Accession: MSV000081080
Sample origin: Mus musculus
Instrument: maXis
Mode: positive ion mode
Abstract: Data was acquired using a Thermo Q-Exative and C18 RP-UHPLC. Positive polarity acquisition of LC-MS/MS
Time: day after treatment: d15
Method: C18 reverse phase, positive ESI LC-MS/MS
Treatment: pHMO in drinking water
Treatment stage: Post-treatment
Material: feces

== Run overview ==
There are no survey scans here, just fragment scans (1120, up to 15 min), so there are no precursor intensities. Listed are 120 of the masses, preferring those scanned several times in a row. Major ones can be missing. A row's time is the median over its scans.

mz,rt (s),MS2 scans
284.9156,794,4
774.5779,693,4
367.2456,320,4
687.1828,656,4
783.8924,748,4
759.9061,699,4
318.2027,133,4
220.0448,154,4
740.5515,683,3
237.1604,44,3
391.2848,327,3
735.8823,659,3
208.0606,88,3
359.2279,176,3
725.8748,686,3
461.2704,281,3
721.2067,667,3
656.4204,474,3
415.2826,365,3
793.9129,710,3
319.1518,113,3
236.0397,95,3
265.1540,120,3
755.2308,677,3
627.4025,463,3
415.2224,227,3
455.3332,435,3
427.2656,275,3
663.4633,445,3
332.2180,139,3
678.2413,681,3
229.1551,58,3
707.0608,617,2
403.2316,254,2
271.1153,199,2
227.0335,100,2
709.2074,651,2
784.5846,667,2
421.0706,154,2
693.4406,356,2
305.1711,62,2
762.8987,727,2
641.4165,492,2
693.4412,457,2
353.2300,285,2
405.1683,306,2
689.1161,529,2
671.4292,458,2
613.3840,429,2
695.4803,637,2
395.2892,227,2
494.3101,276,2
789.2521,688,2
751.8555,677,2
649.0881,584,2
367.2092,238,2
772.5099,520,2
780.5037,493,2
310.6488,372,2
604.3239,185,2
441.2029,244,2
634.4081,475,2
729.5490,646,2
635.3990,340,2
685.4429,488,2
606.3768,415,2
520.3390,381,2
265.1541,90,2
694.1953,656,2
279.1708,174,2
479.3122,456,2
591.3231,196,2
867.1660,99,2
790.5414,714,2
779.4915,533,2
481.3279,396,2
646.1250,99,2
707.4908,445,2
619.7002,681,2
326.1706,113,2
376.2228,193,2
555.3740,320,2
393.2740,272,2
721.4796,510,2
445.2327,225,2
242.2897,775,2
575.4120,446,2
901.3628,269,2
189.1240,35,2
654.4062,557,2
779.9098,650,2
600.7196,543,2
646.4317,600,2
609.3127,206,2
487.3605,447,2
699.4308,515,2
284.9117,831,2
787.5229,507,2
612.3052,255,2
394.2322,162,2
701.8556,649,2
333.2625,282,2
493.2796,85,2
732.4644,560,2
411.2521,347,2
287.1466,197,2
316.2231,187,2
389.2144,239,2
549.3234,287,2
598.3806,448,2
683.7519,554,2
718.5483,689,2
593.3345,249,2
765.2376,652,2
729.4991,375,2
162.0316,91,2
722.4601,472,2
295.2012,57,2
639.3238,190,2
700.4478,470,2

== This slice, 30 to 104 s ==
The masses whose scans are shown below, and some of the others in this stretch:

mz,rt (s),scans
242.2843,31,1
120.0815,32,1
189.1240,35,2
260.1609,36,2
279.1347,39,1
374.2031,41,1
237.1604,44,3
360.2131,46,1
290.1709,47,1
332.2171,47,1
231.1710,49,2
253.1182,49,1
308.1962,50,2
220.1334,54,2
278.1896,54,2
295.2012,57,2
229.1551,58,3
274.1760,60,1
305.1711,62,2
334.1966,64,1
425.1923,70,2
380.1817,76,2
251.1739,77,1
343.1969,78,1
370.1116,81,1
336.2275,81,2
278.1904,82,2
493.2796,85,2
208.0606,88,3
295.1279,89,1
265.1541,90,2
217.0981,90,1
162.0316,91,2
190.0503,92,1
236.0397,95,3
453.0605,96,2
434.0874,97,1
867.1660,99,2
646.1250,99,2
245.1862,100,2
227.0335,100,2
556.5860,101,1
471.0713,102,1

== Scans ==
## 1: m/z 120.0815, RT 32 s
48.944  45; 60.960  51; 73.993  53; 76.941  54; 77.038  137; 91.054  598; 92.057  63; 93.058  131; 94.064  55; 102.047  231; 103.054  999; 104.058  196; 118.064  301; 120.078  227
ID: Ion formula C8H10N+; adduct and structure open.
Fragment ions: m/z 77.038 C6H5+ (C2H5N lost); m/z 91.054 C7H7+ (CH3N lost); m/z 94.064 C6H8N+ (C2H2 lost); m/z 103.054 C8H7+ (NH3 lost)

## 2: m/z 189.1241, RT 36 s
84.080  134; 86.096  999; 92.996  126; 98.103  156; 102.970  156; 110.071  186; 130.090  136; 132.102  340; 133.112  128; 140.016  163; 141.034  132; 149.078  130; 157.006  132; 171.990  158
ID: Tentative composition C8H17N2O3+. Much of the strong signal is not assigned to this ion.

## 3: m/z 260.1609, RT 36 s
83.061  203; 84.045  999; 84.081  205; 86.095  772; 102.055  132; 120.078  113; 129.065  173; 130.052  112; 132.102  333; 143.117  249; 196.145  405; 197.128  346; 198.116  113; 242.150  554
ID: [M+H]+ of C11H21N3O4; a weak lead is Gln-Leu, CC(C)CC(NC(=O)C(N)CCC(N)=O)C(=O)O or something close to it. Class: Carboxylic acids and derivatives.
Fragment ions: m/z 83.061 C4H7N2+; m/z 84.045 C4H6NO+; m/z 84.081 C5H10N+; m/z 86.095 C5H12N+; m/z 102.055 C4H8NO2+; m/z 129.065 C5H9N2O2+; m/z 132.102 C6H14NO2+; m/z 143.117 C7H15N2O+; m/z 196.145 C10H18N3O+ (CH2O2 + H2O lost); m/z 197.128 C10H17N2O2+ (CH5NO2 lost); m/z 242.150 C11H20N3O3+ (H2O lost)

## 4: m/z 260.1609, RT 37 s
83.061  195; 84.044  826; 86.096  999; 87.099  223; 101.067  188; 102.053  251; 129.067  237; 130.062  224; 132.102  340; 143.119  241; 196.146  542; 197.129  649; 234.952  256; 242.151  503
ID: Likely formula C11H21N3O4 ([M+H]+, ion C11H22N3O4+). Class: Carboxylic acids and derivatives.
Chance of each structure for C11H21N3O4 [M+H]+: Gln-Leu, CC(C)CC(NC(=O)C(N)CCC(N)=O)C(=O)O: 0.54; Gln-Ile, CCC(C)C(NC(=O)C(N)CCC(N)=O)C(=O)O: 0.05; not listed: 0.41
Fragment ions: m/z 83.061 C4H7N2+; m/z 84.044 C4H6NO+; m/z 86.096 C5H12N+; m/z 129.067 C5H9N2O2+; m/z 132.102 C6H14NO2+; m/z 143.119 C7H15N2O+; m/z 196.146 C10H18N3O+ (CH2O2 + H2O lost); m/z 197.129 C10H17N2O2+ (CH5NO2 lost); m/z 242.151 C11H20N3O3+ (H2O lost)

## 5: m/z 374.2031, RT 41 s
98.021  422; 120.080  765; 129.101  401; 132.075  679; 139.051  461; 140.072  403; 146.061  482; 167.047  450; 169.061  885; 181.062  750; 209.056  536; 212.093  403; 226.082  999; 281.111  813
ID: Likely formula C15H27N5O6 ([M+H]+, ion C15H28N5O6+). A better scan would help confirm this.
Chance of each structure for C15H27N5O6 [M+H]+: Asn-Gln-Leu, CC(C)CC(NC(=O)C(CCC(N)=O)NC(=O)C(N)CC(N)=O)C(=O)O: 0.24; Asn-Gln-Ile, CCC(C)C(NC(=O)C(CCC(N)=O)NC(=O)C(N)CC(N)=O)C(=O)O: 0.08; not listed: 0.68
Fragment ions: m/z 120.080 C8H10N+; m/z 139.051 C6H7N2O2+; m/z 140.072 C7H10NO2+; m/z 146.061 C9H8NO+; m/z 169.061 C7H9N2O3+; m/z 181.062 C8H9N2O3+; m/z 212.093 C10H14NO4+; m/z 226.082 C9H12N3O4+; m/z 281.111 C13H17N2O5+

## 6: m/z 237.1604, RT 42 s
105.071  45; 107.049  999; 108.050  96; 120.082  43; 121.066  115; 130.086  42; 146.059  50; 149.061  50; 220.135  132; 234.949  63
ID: Likely formula C13H20N2O2 ([M+H]+, ion C13H21N2O2+).
Fragment ions: m/z 107.049 C7H7O+; m/z 120.082 C8H10N+; m/z 130.086 C6H12NO2+; m/z 149.061 C9H9O2+ (C4H12N2 lost); m/z 220.135 C13H18NO2+ (NH3 lost)

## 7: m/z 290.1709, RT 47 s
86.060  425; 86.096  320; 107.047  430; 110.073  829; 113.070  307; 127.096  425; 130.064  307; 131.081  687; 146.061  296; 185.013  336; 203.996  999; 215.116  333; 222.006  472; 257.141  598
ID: Tentative composition C12H24N3O5+. This spectrum alone may not be enough to confirm it.

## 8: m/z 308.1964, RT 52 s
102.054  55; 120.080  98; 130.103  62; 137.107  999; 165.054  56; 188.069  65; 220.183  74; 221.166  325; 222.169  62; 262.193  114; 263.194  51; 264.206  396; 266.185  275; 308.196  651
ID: Likely formula C16H25N3O3 ([M+H]+, ion C16H26N3O3+). A better scan would help confirm this.
Fragment ions: m/z 102.054 C4H8NO2+; m/z 120.080 C8H10N+; m/z 137.107 C8H13N2+; m/z 165.054 C9H9O3+; m/z 221.166 C13H21N2O+ (C3H5NO2 lost); m/z 262.193 C15H24N3O+ (CH2O2 lost); m/z 264.206 C15H26N3O+ (CO2 lost); m/z 266.185 C14H24N3O2+ (C2H2O lost); m/z 308.196 C16H26N3O3+ precursor

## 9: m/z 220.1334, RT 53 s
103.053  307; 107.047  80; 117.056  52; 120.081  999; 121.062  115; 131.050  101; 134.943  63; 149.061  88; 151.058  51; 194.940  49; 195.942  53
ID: Likely formula C13H17NO2 ([M+H]+, ion C13H18NO2+).
Chance of each structure for C13H17NO2 [M+H]+: alminoprofen, C=C(C)CNc1ccc(C(C)C(=O)O)cc1: 0.11; not listed: 0.89
Fragment ions: m/z 103.053 C8H7+; m/z 120.081 C8H10N+; m/z 131.050 C9H7O+ (C4H11NO lost)

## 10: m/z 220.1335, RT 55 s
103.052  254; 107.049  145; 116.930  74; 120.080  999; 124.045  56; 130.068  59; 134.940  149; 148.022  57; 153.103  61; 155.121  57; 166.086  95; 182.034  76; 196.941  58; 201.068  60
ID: Likely formula C13H17NO2 ([M+H]+, ion C13H18NO2+).
Fragment ions: m/z 107.049 C7H7O+; m/z 120.080 C8H10N+; m/z 166.086 C9H12NO2+ (C4H6 lost)

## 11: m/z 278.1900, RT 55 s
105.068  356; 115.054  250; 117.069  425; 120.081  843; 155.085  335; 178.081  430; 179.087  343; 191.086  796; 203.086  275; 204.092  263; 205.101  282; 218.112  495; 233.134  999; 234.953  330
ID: Ion formula C20H24N+; adduct and structure open. Much of the strong signal is not assigned to this ion.

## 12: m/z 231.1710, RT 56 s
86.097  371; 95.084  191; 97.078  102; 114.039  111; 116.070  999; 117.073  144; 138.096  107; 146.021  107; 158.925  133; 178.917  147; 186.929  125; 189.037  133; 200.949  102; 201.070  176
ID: Likely formula C11H22N2O3 ([M+H]+, ion C11H23N2O3+). A better scan would help confirm this.
Fragment ions: m/z 86.097 C5H12N+; m/z 95.084 C7H11+; m/z 116.070 C5H10NO2+

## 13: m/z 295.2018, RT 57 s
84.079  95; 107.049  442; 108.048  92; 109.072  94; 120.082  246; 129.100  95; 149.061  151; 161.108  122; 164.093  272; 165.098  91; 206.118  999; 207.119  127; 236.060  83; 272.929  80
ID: Likely formula C16H26N2O3 ([M+H]+, ion C16H27N2O3+).
Fragment ions: m/z 84.079 C5H10N+; m/z 107.049 C7H7O+; m/z 120.082 C8H10N+; m/z 161.108 C10H13N2+; m/z 206.118 C12H16NO2+ (C4H11NO lost)

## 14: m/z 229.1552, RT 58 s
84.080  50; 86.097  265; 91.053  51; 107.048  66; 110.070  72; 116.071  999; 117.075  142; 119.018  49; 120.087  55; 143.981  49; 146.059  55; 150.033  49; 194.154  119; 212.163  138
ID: Likely formula C11H20N2O3 ([M+H]+, ion C11H21N2O3+). Class: Carboxylic acids and derivatives.
Fragment ions: m/z 84.080 C5H10N+; m/z 86.097 C5H12N+; m/z 91.053 C7H7+; m/z 107.048 C7H7O+; m/z 116.071 C5H10NO2+

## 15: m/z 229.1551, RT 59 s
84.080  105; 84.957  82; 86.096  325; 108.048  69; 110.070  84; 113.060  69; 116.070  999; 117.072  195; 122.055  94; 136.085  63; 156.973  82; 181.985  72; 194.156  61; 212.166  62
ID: Likely formula C11H20N2O3 ([M+H]+, ion C11H21N2O3+). Class: Carboxylic acids and derivatives.
Fragment ions: m/z 84.080 C5H10N+; m/z 86.096 C5H12N+; m/z 113.060 C6H9O2+; m/z 116.070 C5H10NO2+

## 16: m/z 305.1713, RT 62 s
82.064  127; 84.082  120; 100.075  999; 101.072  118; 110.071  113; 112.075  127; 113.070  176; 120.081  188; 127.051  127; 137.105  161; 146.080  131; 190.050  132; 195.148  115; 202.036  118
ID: Likely formula C13H24N2O6 ([M+H]+, ion C13H25N2O6+). A better scan would help confirm this.
Fragment ions: m/z 82.064 C5H8N+; m/z 100.075 C5H10NO+; m/z 101.072 C4H9N2O+; m/z 112.075 C6H10NO+; m/z 113.070 C5H9N2O+; m/z 120.081 C8H10N+; m/z 127.051 C5H7N2O2+; m/z 146.080 C6H12NO3+; m/z 195.148 C11H19N2O+

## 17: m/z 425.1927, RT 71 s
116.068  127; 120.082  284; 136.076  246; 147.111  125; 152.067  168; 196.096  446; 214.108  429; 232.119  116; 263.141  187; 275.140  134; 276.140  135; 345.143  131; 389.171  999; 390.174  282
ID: Likely formula C20H28N2O8 ([M+H]+, ion C20H29N2O8+). Class: Carboxylic acids and derivatives. A better scan would help confirm this.
Chance of each structure for C20H28N2O8 [M+H]+: O=C(O)C(Cc1ccccc1)NC(=O)C1CCCN1CC(=O)C(O)C(O)C(O)CO (in silico): 0.16; O=C(O)C(Cc1ccccc1)NC(=O)C1CCCN1CC1(O)OC(CO)C(O)C1O (in silico): 0.06; not listed: 0.78
Fragment ions: m/z 136.076 C8H10NO+; m/z 196.096 C10H14NO3+; m/z 214.108 C10H16NO4+; m/z 232.119 C10H18NO5+; m/z 263.141 C19H19O+; m/z 275.140 C15H19N2O3+; m/z 276.140 C19H18NO+; m/z 345.143 C18H21N2O5+; m/z 389.171 C20H25N2O6+ (2 H2O lost)

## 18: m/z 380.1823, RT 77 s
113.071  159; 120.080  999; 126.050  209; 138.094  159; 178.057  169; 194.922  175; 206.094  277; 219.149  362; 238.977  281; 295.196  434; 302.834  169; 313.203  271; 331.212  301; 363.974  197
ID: Low-mass fragments fit 120.080 C8H10N+, 113.071 C5H9N2O+. No confident formula. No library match.

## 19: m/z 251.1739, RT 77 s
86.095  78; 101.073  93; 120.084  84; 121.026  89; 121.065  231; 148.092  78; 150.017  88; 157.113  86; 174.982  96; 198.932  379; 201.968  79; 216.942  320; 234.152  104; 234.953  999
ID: Low-mass fragments fit 86.095 C5H12N+. No confident formula. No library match.

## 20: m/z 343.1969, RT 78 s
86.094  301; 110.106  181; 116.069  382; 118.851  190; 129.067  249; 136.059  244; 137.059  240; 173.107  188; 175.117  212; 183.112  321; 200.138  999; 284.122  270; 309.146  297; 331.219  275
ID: Losses from the precursor: C3H9N to 284.122. Low-mass fragments fit 116.069 C5H10NO2+. No confident formula. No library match.

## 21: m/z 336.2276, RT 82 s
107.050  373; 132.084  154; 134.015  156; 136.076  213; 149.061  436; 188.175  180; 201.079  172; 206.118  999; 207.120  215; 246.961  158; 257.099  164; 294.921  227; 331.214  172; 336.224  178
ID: Ion formula C18H30N3O3+; adduct and structure open. A better scan would help confirm this.

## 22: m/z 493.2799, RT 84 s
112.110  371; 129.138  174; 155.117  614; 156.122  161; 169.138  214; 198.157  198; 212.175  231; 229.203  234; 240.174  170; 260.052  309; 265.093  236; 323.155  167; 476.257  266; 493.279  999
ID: Tentative composition C28H37N4O4+. This spectrum alone may not be enough to confirm it.
Chance of each structure for C28H36N4O4 [M+H]+: O=C1C2c3cc(ccc3OC2c2ccc(O)cc2)C2CC(O)=NCCCN1CCCCNCCCN2: 0.22; O=C1CC2NCCCNCCCCN(CCCN1)C(=O)C=Cc1ccc(O)c(c1)Oc1ccc2cc1: 0.05; O=C1CC2NCCCNCCCCN(CCCN1)C(=O)C1c3c(cccc32)OC1c1ccc(O)cc1: 0.03; not listed: 0.70
Fragment ions: m/z 129.138 C7H17N2+; m/z 155.117 C8H15N2O+; m/z 212.175 C11H22N3O+; m/z 240.174 C17H22N+; m/z 265.093 C11H13N4O4+; m/z 476.257 C28H34N3O4+ (NH3 lost); m/z 493.279 C28H37N4O4+ precursor

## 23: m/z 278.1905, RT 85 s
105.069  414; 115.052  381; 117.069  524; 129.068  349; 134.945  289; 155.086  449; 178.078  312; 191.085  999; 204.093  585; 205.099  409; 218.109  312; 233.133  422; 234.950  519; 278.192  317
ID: Ion formula C20H24N+; adduct and structure open. Much of the strong signal is not assigned to this ion.

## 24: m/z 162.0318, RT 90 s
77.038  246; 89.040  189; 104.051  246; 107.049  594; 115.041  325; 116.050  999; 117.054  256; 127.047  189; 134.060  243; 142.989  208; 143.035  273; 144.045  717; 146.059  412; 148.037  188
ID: Low-mass fragments fit 89.040 C7H5+. No confident formula. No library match.

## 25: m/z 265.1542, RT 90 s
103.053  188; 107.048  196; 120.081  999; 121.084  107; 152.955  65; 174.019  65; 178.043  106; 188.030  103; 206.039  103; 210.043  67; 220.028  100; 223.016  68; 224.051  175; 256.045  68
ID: Likely formula C14H20N2O3 ([M+H]+, ion C14H21N2O3+). Class: Carboxylic acids and derivatives.
Fragment ions: m/z 103.053 C8H7+; m/z 107.048 C7H7O+; m/z 120.081 C8H10N+

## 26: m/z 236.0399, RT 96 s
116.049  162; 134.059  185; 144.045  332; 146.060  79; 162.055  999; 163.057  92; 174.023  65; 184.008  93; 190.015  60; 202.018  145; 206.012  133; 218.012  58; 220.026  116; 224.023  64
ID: No confident formula. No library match.

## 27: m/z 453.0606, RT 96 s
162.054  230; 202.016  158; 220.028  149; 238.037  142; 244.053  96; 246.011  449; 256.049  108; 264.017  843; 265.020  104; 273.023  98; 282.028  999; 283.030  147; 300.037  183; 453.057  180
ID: Ranked ion formulas (unconfirmed): C18H17N2O10S+ 0.52. The first would be C18H16N2O10S as [M+H]+. Under C18H17N2O10S+: fragments: 282.028 C8H12NO8S+, 264.017 C8H10NO7S+, 202.016 C7H8NO4S+, 162.054 C9H8NO2+. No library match.

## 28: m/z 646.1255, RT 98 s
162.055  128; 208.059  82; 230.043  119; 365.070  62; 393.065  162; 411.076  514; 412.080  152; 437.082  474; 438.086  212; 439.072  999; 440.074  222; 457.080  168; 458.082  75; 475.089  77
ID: Ranked ion formulas (unconfirmed): C25H28NO19+ 0.22. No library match.

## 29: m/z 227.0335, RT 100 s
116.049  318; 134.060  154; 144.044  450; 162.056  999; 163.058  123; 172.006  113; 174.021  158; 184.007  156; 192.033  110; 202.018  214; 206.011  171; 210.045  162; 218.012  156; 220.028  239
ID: No confident formula. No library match.

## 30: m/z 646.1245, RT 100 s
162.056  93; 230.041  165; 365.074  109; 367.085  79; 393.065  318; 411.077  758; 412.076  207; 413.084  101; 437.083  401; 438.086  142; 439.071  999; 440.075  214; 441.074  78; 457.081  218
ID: Ranked ion formulas (unconfirmed): C25H28NO19+ 0.20. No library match.

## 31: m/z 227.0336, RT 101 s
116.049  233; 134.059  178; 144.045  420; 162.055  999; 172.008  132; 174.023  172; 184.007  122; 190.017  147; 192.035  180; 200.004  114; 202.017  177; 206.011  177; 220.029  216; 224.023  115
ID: No confident formula. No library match.

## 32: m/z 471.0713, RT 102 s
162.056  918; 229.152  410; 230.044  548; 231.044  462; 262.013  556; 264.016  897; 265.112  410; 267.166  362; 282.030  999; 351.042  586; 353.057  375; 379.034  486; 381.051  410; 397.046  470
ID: Ranked ion formulas (unconfirmed): C18H19N2O11S+ 0.32. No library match.

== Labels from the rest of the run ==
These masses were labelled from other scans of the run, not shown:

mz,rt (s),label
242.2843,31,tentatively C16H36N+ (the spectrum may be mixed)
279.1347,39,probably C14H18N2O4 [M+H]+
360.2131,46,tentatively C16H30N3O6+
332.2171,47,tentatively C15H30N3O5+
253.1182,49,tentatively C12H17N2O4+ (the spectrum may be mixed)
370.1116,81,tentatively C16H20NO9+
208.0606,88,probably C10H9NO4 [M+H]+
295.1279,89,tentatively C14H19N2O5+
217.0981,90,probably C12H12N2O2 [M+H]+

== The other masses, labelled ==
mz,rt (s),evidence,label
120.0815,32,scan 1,C8H10N+
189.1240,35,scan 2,tentatively C8H17N2O3+ (the spectrum may be mixed)
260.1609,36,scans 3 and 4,"tentatively Gln-Leu or an isomer, C11H21N3O4 [M+H]+"
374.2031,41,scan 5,probably C15H27N5O6 [M+H]+
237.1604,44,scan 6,probably C13H20N2O2 [M+H]+
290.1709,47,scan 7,tentatively C12H24N3O5+
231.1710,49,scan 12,probably C11H22N2O3 [M+H]+
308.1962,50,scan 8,probably C16H25N3O3 [M+H]+
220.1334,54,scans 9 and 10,probably C13H17NO2 [M+H]+
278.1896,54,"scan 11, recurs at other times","probably C20H24N+ (the spectrum may be mixed) (perhaps background, or a peak's tail)"
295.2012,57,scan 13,probably C16H26N2O3 [M+H]+
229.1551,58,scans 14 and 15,probably C11H20N2O3 [M+H]+
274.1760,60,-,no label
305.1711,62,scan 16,probably C13H24N2O6 [M+H]+
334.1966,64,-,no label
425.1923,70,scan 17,probably C20H28N2O8 [M+H]+
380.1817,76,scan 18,no label
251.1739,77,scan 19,no label
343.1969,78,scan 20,no label
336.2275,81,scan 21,probably C18H30N3O3+
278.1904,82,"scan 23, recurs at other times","probably C20H24N+ (the spectrum may be mixed) (perhaps background, or a peak's tail)"
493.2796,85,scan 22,tentatively C28H37N4O4+
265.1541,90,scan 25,probably C14H20N2O3 [M+H]+
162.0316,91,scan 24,no label
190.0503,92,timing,probably [M+H-H2O]+ of the molecule that gives 208.0606 (C10H9NO4)
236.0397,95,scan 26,no label
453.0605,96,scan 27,no label
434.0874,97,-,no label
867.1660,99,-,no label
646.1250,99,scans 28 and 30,no label
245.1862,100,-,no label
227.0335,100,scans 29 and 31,no label
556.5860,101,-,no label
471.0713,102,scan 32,no label

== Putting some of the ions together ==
- At 88 s, 2 masses probably come from one molecule, C10H9NO4: 208.0606 [M+H]+ and 190.0503 [M+H-H2O]+.